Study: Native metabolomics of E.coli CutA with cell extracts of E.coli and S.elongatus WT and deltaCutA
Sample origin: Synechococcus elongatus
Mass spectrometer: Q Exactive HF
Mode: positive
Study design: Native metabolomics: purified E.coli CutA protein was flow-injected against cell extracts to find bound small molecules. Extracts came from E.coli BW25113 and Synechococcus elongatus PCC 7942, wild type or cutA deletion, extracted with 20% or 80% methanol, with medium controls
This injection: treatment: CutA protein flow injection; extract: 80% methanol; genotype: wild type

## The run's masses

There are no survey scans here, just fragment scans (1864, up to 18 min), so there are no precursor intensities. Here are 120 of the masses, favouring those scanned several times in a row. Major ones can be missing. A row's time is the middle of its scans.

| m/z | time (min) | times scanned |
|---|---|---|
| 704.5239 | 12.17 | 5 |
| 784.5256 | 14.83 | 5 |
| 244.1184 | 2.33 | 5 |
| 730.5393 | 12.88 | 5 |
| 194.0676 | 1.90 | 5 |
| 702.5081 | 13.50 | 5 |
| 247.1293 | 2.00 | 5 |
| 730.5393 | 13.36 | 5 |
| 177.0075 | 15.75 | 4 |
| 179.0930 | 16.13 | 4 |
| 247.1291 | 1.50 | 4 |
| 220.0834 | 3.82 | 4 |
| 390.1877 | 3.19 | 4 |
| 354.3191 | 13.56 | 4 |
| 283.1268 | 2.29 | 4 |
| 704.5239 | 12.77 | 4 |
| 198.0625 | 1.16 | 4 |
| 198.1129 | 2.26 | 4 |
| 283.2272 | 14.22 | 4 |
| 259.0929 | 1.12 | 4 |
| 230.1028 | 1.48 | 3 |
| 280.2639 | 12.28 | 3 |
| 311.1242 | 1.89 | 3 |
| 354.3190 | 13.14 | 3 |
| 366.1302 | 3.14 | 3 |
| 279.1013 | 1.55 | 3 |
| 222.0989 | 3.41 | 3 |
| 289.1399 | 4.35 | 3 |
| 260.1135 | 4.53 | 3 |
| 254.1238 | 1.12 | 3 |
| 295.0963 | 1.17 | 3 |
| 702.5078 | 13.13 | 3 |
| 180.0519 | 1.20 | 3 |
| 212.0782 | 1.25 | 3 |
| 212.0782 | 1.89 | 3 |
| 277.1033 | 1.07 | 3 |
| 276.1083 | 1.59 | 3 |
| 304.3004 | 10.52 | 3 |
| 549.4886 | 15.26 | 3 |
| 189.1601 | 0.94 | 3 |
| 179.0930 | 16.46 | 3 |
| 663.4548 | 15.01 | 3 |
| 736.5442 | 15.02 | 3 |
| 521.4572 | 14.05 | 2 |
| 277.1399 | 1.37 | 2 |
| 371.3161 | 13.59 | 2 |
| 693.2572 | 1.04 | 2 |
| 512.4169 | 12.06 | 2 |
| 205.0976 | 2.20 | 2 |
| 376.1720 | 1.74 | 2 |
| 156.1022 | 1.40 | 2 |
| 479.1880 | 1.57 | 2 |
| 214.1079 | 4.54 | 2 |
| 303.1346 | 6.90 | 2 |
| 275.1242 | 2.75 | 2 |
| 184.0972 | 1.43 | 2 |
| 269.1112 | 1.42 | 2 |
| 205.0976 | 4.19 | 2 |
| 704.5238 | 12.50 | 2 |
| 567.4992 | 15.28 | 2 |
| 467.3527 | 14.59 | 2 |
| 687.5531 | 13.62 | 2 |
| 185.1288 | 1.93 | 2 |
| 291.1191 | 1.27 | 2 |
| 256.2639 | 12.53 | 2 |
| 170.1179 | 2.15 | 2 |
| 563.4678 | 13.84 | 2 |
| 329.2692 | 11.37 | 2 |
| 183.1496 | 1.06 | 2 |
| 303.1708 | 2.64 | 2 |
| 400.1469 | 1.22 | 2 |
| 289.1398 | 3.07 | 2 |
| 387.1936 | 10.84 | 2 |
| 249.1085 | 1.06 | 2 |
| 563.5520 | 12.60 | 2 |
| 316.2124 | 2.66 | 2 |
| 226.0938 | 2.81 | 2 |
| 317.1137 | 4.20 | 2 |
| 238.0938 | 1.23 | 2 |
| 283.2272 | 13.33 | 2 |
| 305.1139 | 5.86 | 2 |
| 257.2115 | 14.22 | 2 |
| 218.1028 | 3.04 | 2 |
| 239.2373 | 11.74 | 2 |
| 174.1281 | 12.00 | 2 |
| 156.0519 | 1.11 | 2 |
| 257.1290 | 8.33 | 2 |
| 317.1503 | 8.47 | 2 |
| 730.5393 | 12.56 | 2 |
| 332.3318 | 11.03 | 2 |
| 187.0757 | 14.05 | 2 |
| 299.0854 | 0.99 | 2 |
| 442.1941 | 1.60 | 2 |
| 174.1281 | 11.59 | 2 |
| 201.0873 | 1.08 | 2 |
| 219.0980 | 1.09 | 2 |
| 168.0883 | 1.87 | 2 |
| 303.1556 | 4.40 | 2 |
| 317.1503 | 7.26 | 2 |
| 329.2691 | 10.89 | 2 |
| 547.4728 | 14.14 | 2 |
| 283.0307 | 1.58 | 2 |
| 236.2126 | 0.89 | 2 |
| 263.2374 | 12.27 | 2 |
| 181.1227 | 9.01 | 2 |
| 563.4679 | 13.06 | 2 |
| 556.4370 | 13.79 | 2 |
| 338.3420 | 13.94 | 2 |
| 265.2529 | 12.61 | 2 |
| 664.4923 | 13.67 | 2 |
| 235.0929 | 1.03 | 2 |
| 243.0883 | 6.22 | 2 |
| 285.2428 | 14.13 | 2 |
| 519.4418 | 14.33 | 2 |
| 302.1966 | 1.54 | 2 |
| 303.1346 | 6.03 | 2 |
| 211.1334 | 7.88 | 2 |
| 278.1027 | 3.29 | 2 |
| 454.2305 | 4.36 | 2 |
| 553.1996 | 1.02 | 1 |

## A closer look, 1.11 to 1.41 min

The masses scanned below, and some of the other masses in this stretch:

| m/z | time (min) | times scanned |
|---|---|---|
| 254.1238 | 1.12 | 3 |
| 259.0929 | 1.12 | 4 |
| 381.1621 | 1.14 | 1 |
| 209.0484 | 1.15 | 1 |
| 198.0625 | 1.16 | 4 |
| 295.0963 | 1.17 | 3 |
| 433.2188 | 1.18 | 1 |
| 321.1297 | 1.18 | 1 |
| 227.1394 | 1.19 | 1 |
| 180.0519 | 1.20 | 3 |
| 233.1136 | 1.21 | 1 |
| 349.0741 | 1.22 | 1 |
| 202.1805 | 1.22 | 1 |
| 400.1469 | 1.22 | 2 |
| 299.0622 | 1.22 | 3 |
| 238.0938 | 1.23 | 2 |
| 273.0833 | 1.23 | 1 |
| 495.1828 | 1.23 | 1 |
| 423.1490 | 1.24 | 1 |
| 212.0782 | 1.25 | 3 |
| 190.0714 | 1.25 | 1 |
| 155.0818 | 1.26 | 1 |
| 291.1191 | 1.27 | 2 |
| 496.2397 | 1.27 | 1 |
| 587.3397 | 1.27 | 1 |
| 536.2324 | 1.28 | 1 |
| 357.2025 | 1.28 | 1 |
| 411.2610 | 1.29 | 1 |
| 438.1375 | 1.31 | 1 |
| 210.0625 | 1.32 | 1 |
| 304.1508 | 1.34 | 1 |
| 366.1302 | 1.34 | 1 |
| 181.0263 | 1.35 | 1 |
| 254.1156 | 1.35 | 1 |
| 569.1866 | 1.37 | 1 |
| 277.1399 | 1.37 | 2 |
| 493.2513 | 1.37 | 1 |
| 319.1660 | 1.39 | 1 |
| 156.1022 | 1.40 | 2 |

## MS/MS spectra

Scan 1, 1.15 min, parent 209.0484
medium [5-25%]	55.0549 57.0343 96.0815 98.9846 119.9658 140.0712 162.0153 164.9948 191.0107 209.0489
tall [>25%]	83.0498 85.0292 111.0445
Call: Small ions: 85.0292 C4H5O2+, 83.0498 C5H7O+, 55.0549 C4H7+. Formula: undetermined. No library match.

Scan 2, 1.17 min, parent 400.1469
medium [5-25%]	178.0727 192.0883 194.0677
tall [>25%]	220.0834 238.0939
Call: Ion C15H22N5O8+, likely [M+H]+ of C15H21N5O8; structure open.
Possible structures for C15H21N5O8 [M+H]+ (probability):
  13% biopterin-a-glucoside, CC(OC1OC(CO)C(O)C(O)C1O)C(O)c1cnc2nc(N)[nH]c(=O)c2n1
  87% none of these
Annotated peaks:
  238.0939 C9H12N5O3+
  220.0834 C9H10N5O2+

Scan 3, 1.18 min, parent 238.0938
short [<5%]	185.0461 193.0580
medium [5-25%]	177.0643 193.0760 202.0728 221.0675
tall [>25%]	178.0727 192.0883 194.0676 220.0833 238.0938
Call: Neutral formula C9H11N5O3 ([M+H]+); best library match Biopterin, SMILES CC(O)C(O)c1cnc2[nH]c(N)nc(=O)c2n1. Class: Pteridines and derivatives.
Annotated peaks:
  238.0938 C9H12N5O3+ (precursor)
  221.0675 C9H9N4O3+ (NH3 lost)
  220.0833 C9H10N5O2+ (H2O lost)
  202.0728 C9H8N5O+ (2 H2O lost)
  194.0676 C7H8N5O2+ (C2H4O lost)
  192.0883 C8H10N5O+ (CH2O2 lost)
  185.0461 C9H5N4O+ (2 H2O + NH3 lost)
  178.0727 C7H8N5O+ (C2H4O2 lost)
  177.0643 C7H7N5O+•

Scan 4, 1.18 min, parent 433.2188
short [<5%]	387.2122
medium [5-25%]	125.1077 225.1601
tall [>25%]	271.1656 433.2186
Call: Ion C19H33N2O9+, likely [M+H]+ of C19H32N2O9; structure open.
Annotated peaks:
  433.2186 C19H33N2O9+ (precursor)
  271.1656 C13H23N2O4+
  225.1601 C12H21N2O2+
  125.1077 C7H13N2+

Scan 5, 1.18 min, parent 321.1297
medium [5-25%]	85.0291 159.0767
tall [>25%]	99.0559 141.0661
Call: Ion C12H21N2O8+, likely [M+H]+ of C12H20N2O8; structure open.
Annotated peaks:
  159.0767 C6H11N2O3+
  141.0661 C6H9N2O2+
  99.0559 C4H7N2O+
  85.0291 C4H5O2+

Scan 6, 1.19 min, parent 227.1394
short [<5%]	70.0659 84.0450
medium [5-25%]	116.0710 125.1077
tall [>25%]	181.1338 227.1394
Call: Ion C11H19N2O3+, likely [M+H]+ of C11H18N2O3; structure open. Class: Carboxylic acids and derivatives.
Possible structures for C11H18N2O3 [M+H]+ (probability):
  26% 1-(piperidine-2-carbonyl)pyrrolidine-2-carboxylic acid, O=C(O)C1CCCN1C(=O)C1CCCCN1
  74% none of these
Annotated peaks:
  227.1394 C11H19N2O3+ (precursor)
  181.1338 C10H17N2O+ (CH2O2 lost)
  125.1077 C7H13N2+
  116.0710 C5H10NO2+
  84.0450 C4H6NO+
  70.0659 C4H8N+

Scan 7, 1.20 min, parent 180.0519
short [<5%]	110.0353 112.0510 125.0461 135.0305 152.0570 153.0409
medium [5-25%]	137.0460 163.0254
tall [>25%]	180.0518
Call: The ion is C6H6N5O2+. Class: Pteridines and derivatives.
Annotated peaks:
  180.0518 C6H6N5O2+ (precursor)
  153.0409 C5H5N4O2+ (HCN lost)
  152.0570 C5H6N5O+ (CO lost)
  137.0460 C5H5N4O+ (HNCO lost)
  135.0305 C5H3N4O+ (CH3NO lost)
  125.0461 C4H5N4O+ (C2HNO lost)
  112.0510 C4H6N3O+ (C2N2O lost)
  110.0353 C4H4N3O+ (C2H2N2O lost)

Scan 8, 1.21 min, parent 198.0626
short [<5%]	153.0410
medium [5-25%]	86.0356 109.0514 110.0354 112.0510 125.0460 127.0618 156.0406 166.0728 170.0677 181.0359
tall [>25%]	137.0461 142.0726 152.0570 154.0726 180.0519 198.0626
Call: Ion C6H8N5O3+, likely [M+H]+ of C6H7N5O3; structure open.
Possible structures for C6H7N5O3 [M+H]+ (probability):
  10% CN1C(=O)NC2=NNC=NC2(O)C1=O
  7% Nc1nc(=O)c2c([nH]1)NC(O)C(=O)N2 (in silico)
  5% NC1=NC2=NCC(=O)NC2(O)C(=O)N1 (in silico)
  78% none of these
Annotated peaks:
  198.0626 C6H8N5O3+ (precursor)
  181.0359 C6H5N4O3+ (NH3 lost)
  180.0519 C6H6N5O2+ (H2O lost)
  170.0677 C5H8N5O2+ (CO lost)
  156.0406 C5H6N3O3+ (CH2N2 lost)
  154.0726 C5H8N5O+ (CO2 lost)
  153.0410 C5H5N4O2+ (CH3NO lost)
  152.0570 C5H6N5O+ (CH2O2 lost)
  137.0461 C5H5N4O+ (CH3NO2 lost)
  127.0618 C4H7N4O+ (C2HNO2 lost)
  125.0460 C4H5N4O+ (C2H3NO2 lost)
  112.0510 C4H6N3O+ (C2H2N2O2 lost)
  110.0354 C4H4N3O+ (C2H4N2O2 lost)
  109.0514 C4H5N4+ (C2H3NO3 lost)

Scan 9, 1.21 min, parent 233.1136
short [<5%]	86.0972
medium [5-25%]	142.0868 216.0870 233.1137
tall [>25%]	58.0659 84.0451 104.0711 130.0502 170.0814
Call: Likely gamma-Glutamyl-2-aminobutyric acid, CCC(NC(=O)CCC(N)C(=O)O)C(=O)O (C9H16N2O5, [M+H]+).
Possible structures for C9H16N2O5 [M+H]+ (probability):
  83% gamma-Glutamyl-2-aminobutyric acid, CCC(NC(=O)CCC(N)C(=O)O)C(=O)O
  17% none of these
Annotated peaks:
  233.1137 C9H17N2O5+ (precursor)
  216.0870 C9H14NO5+ (NH3 lost)
  170.0814 C8H12NO3+ (CH5NO2 lost)
  142.0868 C7H12NO2+ (C2H5NO3 lost)
  130.0502 C5H8NO3+
  104.0711 C4H10NO2+
  86.0972 C5H12N+
  84.0451 C4H6NO+
  58.0659 C3H8N+

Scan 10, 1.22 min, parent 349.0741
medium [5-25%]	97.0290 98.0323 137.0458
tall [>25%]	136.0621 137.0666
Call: Small ions: 136.0621 C5H6N5+, 97.0290 C5H5O2+. Often a marker: 136.0621 (protonated adenine); isomers are possible. Formula: undetermined. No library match.

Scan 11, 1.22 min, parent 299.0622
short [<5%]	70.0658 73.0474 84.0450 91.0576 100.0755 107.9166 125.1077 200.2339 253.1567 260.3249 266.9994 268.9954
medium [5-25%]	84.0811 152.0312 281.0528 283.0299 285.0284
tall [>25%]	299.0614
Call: Likely metal adduct ion.

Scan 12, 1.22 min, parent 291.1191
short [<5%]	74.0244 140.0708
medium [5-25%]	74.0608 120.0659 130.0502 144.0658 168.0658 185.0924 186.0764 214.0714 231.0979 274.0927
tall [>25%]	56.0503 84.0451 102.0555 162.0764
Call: Ion C11H19N2O7+, likely [M+H]+ of C11H18N2O7; structure open. Class: Carboxylic acids and derivatives.
Possible structures for C11H18N2O7 [M+H]+ (probability):
  12% CC(=O)OCCC(NC(=O)CCC(N)C(=O)O)C(=O)O (in silico)
  88% none of these
Annotated peaks:
  274.0927 C11H16NO7+ (NH3 lost)
  231.0979 C9H15N2O5+ (C2H4O2 lost)
  214.0714 C9H12NO5+ (C2H7NO2 lost)
  186.0764 C8H12NO4+
  185.0924 C8H13N2O3+
  168.0658 C8H10NO3+
  162.0764 C6H12NO4+
  144.0658 C6H10NO3+
  140.0708 C7H10NO2+
  130.0502 C5H8NO3+
  120.0659 C4H10NO3+
  102.0555 C4H8NO2+
  84.0451 C4H6NO+
  74.0608 C3H8NO+
  74.0244 C2H4NO2+
  56.0503 C3H6N+

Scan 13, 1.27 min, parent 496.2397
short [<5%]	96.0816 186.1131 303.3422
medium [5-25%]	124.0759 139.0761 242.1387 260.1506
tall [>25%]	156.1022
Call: Best ion formula, uncertain: C21H38NO12+.
Annotated peaks:
  260.1506 C12H22NO5+
  186.1131 C9H16NO3+
  156.1022 C8H14NO2+
  139.0761 C8H11O2+
  124.0759 C7H10NO+
  96.0816 C6H10N+

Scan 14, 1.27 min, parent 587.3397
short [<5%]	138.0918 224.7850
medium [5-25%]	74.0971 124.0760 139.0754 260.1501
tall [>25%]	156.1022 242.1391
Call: Small ions: 156.1022 C8H14NO2+, 124.0760 C7H10NO+, 74.0971 C4H12N+. Ranked ion formulas (unconfirmed): C25H51N2O13+, score 0.30. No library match.

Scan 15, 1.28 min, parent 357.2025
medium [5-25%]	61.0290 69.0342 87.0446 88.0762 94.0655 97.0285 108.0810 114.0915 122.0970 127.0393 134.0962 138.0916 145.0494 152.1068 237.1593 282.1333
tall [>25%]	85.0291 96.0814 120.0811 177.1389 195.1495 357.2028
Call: Best ion formula, uncertain: C17H29N2O6+.
Annotated peaks:
  357.2028 C17H29N2O6+ (precursor)
  195.1495 C11H19N2O+
  177.1389 C11H17N2+
  152.1068 C9H14NO+
  145.0494 C6H9O4+
  138.0916 C8H12NO+
  134.0962 C9H12N+
  127.0393 C6H7O3+
  122.0970 C8H12N+
  120.0811 C8H10N+
  114.0915 C6H12NO+
  108.0810 C7H10N+
  97.0285 C5H5O2+
  96.0814 C6H10N+
  94.0655 C6H8N+
  88.0762 C4H10NO+
  87.0446 C4H7O2+
  85.0291 C4H5O2+
  69.0342 C4H5O+
  61.0290 C2H5O2+

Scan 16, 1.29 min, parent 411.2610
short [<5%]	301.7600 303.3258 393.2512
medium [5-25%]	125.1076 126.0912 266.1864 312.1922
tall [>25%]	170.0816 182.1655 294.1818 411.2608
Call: Best ion formula, uncertain: C20H35N4O5+.
Annotated peaks:
  411.2608 C20H35N4O5+ (precursor)
  393.2512 C20H33N4O4+ (H2O lost)
  312.1922 C15H26N3O4+ (C5H9NO lost)
  294.1818 C15H24N3O3+
  182.1655 C10H20N3+
  170.0816 C8H12NO3+
  126.0912 C7H12NO+
  125.1076 C7H13N2+

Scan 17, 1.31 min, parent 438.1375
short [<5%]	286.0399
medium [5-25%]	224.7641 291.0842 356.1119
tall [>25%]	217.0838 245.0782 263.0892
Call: Ranked ion formulas (unconfirmed): C16H28N3O7S2+, score 0.10. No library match.

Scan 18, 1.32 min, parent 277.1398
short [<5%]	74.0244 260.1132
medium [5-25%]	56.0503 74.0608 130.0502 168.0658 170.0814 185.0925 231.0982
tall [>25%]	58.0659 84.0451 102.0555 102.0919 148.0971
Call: Level 3: related to the [M+H]+ ion of gamma-Glutamylleucine, CC(C)CC(NC(=O)CCC(N)C(=O)O)C(=O)O, with +O (+15.9949 Da). Likely C11H20N2O6, observed as [M+H]+. The scaffold is a hypothesis.
Annotated peaks:
  260.1132 C11H18NO6+ (NH3 lost)
  148.0971 C6H14NO3+
  130.0502 C5H8NO3+
  102.0919 C5H12NO+
  102.0555 C4H8NO2+
  84.0451 C4H6NO+
  56.0503 C3H6N+

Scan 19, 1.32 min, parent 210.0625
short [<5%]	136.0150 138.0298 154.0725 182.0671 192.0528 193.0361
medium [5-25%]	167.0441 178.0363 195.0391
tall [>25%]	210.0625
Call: Ion C7H8N5O3+, likely [M+H]+ of C7H7N5O3; structure open. Class: Pteridines and derivatives.
Possible structures for C7H7N5O3 [M+H]+ (probability):
  14% COc1nc(N)nc2nc(O)c(O)nc12 (in silico)
  6% COc1nc2c(O)nc(N)nc2nc1O (in silico)
  80% none of these
Annotated peaks:
  210.0625 C7H8N5O3+ (precursor)
  195.0391 C6H5N5O3+•
  193.0361 C7H5N4O3+ (NH3 lost)
  192.0528 C7H6N5O2+ (H2O lost)
  182.0671 C6H8N5O2+ (CO lost)
  178.0363 C6H4N5O2+ (CH4O lost)
  167.0441 C5H5N5O2+•
  154.0725 C5H8N5O+ (C2O2 lost)
  138.0298 C5H4N3O2+ (C2H4N2O lost)

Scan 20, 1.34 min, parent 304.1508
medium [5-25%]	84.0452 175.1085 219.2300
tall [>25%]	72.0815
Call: Ion C12H22N3O6+, likely [M+H]+ of C12H21N3O6; structure open. Class: Carboxylic acids and derivatives.
Possible structures for C12H21N3O6 [M+H]+ (probability):
  19% gamma-Glu-Val-Gly, CC(C)C(NC(=O)CCC(N)C(=O)O)C(=O)NCC(=O)O
  81% none of these
Annotated peaks:
  175.1085 C7H15N2O3+
  84.0452 C4H6NO+
  72.0815 C4H10N+

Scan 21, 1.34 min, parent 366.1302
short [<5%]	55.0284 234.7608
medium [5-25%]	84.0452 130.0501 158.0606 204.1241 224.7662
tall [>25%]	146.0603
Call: Ranked ion formulas (unconfirmed): C16H20N3O7+, score 0.87. If right, neutral C16H19N3O7, [M+H]+. Assuming C16H20N3O7+: fragment formulas: 158.0606 C10H8NO+, 146.0603 C9H8NO+, 130.0501 C5H8NO3+, 84.0452 C4H6NO+, 55.0284 C2H3N2+. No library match.

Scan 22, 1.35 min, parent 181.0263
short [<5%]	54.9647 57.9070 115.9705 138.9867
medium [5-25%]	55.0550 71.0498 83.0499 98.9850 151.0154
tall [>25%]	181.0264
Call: The ion is C5H10O5P+.
Possible structures for C5H9O5P [M+H]+ (probability):
  31% O=P12OCC(CO)(CO1)CO2
  6% O=P1(O)OCC2(COC2)CO1 (in silico)
  63% none of these
Annotated peaks:
  181.0264 C5H10O5P+ (precursor)
  151.0154 C4H8O4P+ (CH2O lost)
  98.9850 H4O4P+ (C5H6O lost)
  83.0499 C5H7O+ (H3PO4 lost)
  71.0498 C4H7O+
  55.0550 C4H7+

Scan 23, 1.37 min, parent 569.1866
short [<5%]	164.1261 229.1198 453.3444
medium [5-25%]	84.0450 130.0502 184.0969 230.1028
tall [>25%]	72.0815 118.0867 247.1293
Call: Small ions: 130.0502 C5H8NO3+, 118.0867 C5H12NO2+, 84.0450 C4H6NO+, 72.0815 C4H10N+. Often a marker: 84.0450 (glutamate or glutamine fragment); isomers are possible. Formula: undetermined. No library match.

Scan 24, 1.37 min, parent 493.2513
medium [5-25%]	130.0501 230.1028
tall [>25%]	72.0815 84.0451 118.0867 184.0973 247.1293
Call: The ion is C20H37N4O10+. Class: Carboxylic acids and derivatives.
Annotated peaks:
  247.1293 C10H19N2O5+
  230.1028 C10H16NO5+
  184.0973 C9H14NO3+
  130.0501 C5H8NO3+
  118.0867 C5H12NO2+
  84.0451 C4H6NO+
  72.0815 C4H10N+

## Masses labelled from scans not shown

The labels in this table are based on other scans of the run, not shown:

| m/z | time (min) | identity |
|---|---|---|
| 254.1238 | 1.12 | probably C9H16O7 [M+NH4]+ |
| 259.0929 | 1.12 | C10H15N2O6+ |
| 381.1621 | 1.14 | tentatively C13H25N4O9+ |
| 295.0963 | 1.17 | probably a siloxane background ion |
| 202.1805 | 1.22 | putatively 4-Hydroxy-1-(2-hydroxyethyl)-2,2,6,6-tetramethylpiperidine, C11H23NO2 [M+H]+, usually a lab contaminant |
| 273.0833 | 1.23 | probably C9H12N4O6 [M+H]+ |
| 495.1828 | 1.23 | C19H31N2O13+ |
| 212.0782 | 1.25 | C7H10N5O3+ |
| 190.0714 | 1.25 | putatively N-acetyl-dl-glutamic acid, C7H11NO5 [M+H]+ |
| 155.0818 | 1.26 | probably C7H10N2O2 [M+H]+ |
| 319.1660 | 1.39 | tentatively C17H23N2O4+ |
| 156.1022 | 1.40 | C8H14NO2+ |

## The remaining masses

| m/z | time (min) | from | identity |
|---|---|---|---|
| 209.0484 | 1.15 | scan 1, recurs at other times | not assigned (perhaps background, or a peak's tail) |
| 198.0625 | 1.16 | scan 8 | probably C6H7N5O3 [M+H]+ |
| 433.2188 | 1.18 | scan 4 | probably C19H32N2O9 [M+H]+ |
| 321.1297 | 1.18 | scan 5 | probably C12H20N2O8 [M+H]+ |
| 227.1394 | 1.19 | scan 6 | probably C11H18N2O3 [M+H]+ |
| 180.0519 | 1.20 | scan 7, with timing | probably [M+H-H2O]+ of the molecule that gives 198.0625 (C6H7N5O3) |
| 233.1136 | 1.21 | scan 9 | likely gamma-Glutamyl-2-aminobutyric acid, C9H16N2O5 [M+H]+ |
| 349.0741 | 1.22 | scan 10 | not assigned |
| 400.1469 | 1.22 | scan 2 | probably C15H21N5O8 [M+H]+ |
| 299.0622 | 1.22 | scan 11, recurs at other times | probably a metal adduct ion (perhaps background, or a peak's tail) |
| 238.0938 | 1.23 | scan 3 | putatively Biopterin, C9H11N5O3 [M+H]+ |
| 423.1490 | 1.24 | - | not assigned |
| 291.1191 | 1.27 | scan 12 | probably C11H18N2O7 [M+H]+ |
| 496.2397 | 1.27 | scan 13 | tentatively C21H38NO12+ |
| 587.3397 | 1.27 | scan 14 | not assigned |
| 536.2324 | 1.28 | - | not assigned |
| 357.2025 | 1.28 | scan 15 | tentatively C17H29N2O6+ |
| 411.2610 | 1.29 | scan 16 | tentatively C20H35N4O5+ |
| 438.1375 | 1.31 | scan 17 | not assigned |
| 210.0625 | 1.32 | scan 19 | probably C7H7N5O3 [M+H]+ |
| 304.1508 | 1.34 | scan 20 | probably C12H21N3O6 [M+H]+ |
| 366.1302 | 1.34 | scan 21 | not assigned |
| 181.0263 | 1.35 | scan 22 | C5H10O5P+ |
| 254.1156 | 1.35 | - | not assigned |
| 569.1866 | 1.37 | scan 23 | not assigned |
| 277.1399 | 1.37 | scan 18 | probably C11H20N2O6 [M+H]+ |
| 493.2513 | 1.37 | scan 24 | C20H37N4O10+ |

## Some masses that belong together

- At 1.16 min, 2 masses probably come from one molecule, C6H7N5O3: 198.0625 [M+H]+ and 180.0519 [M+H-H2O]+.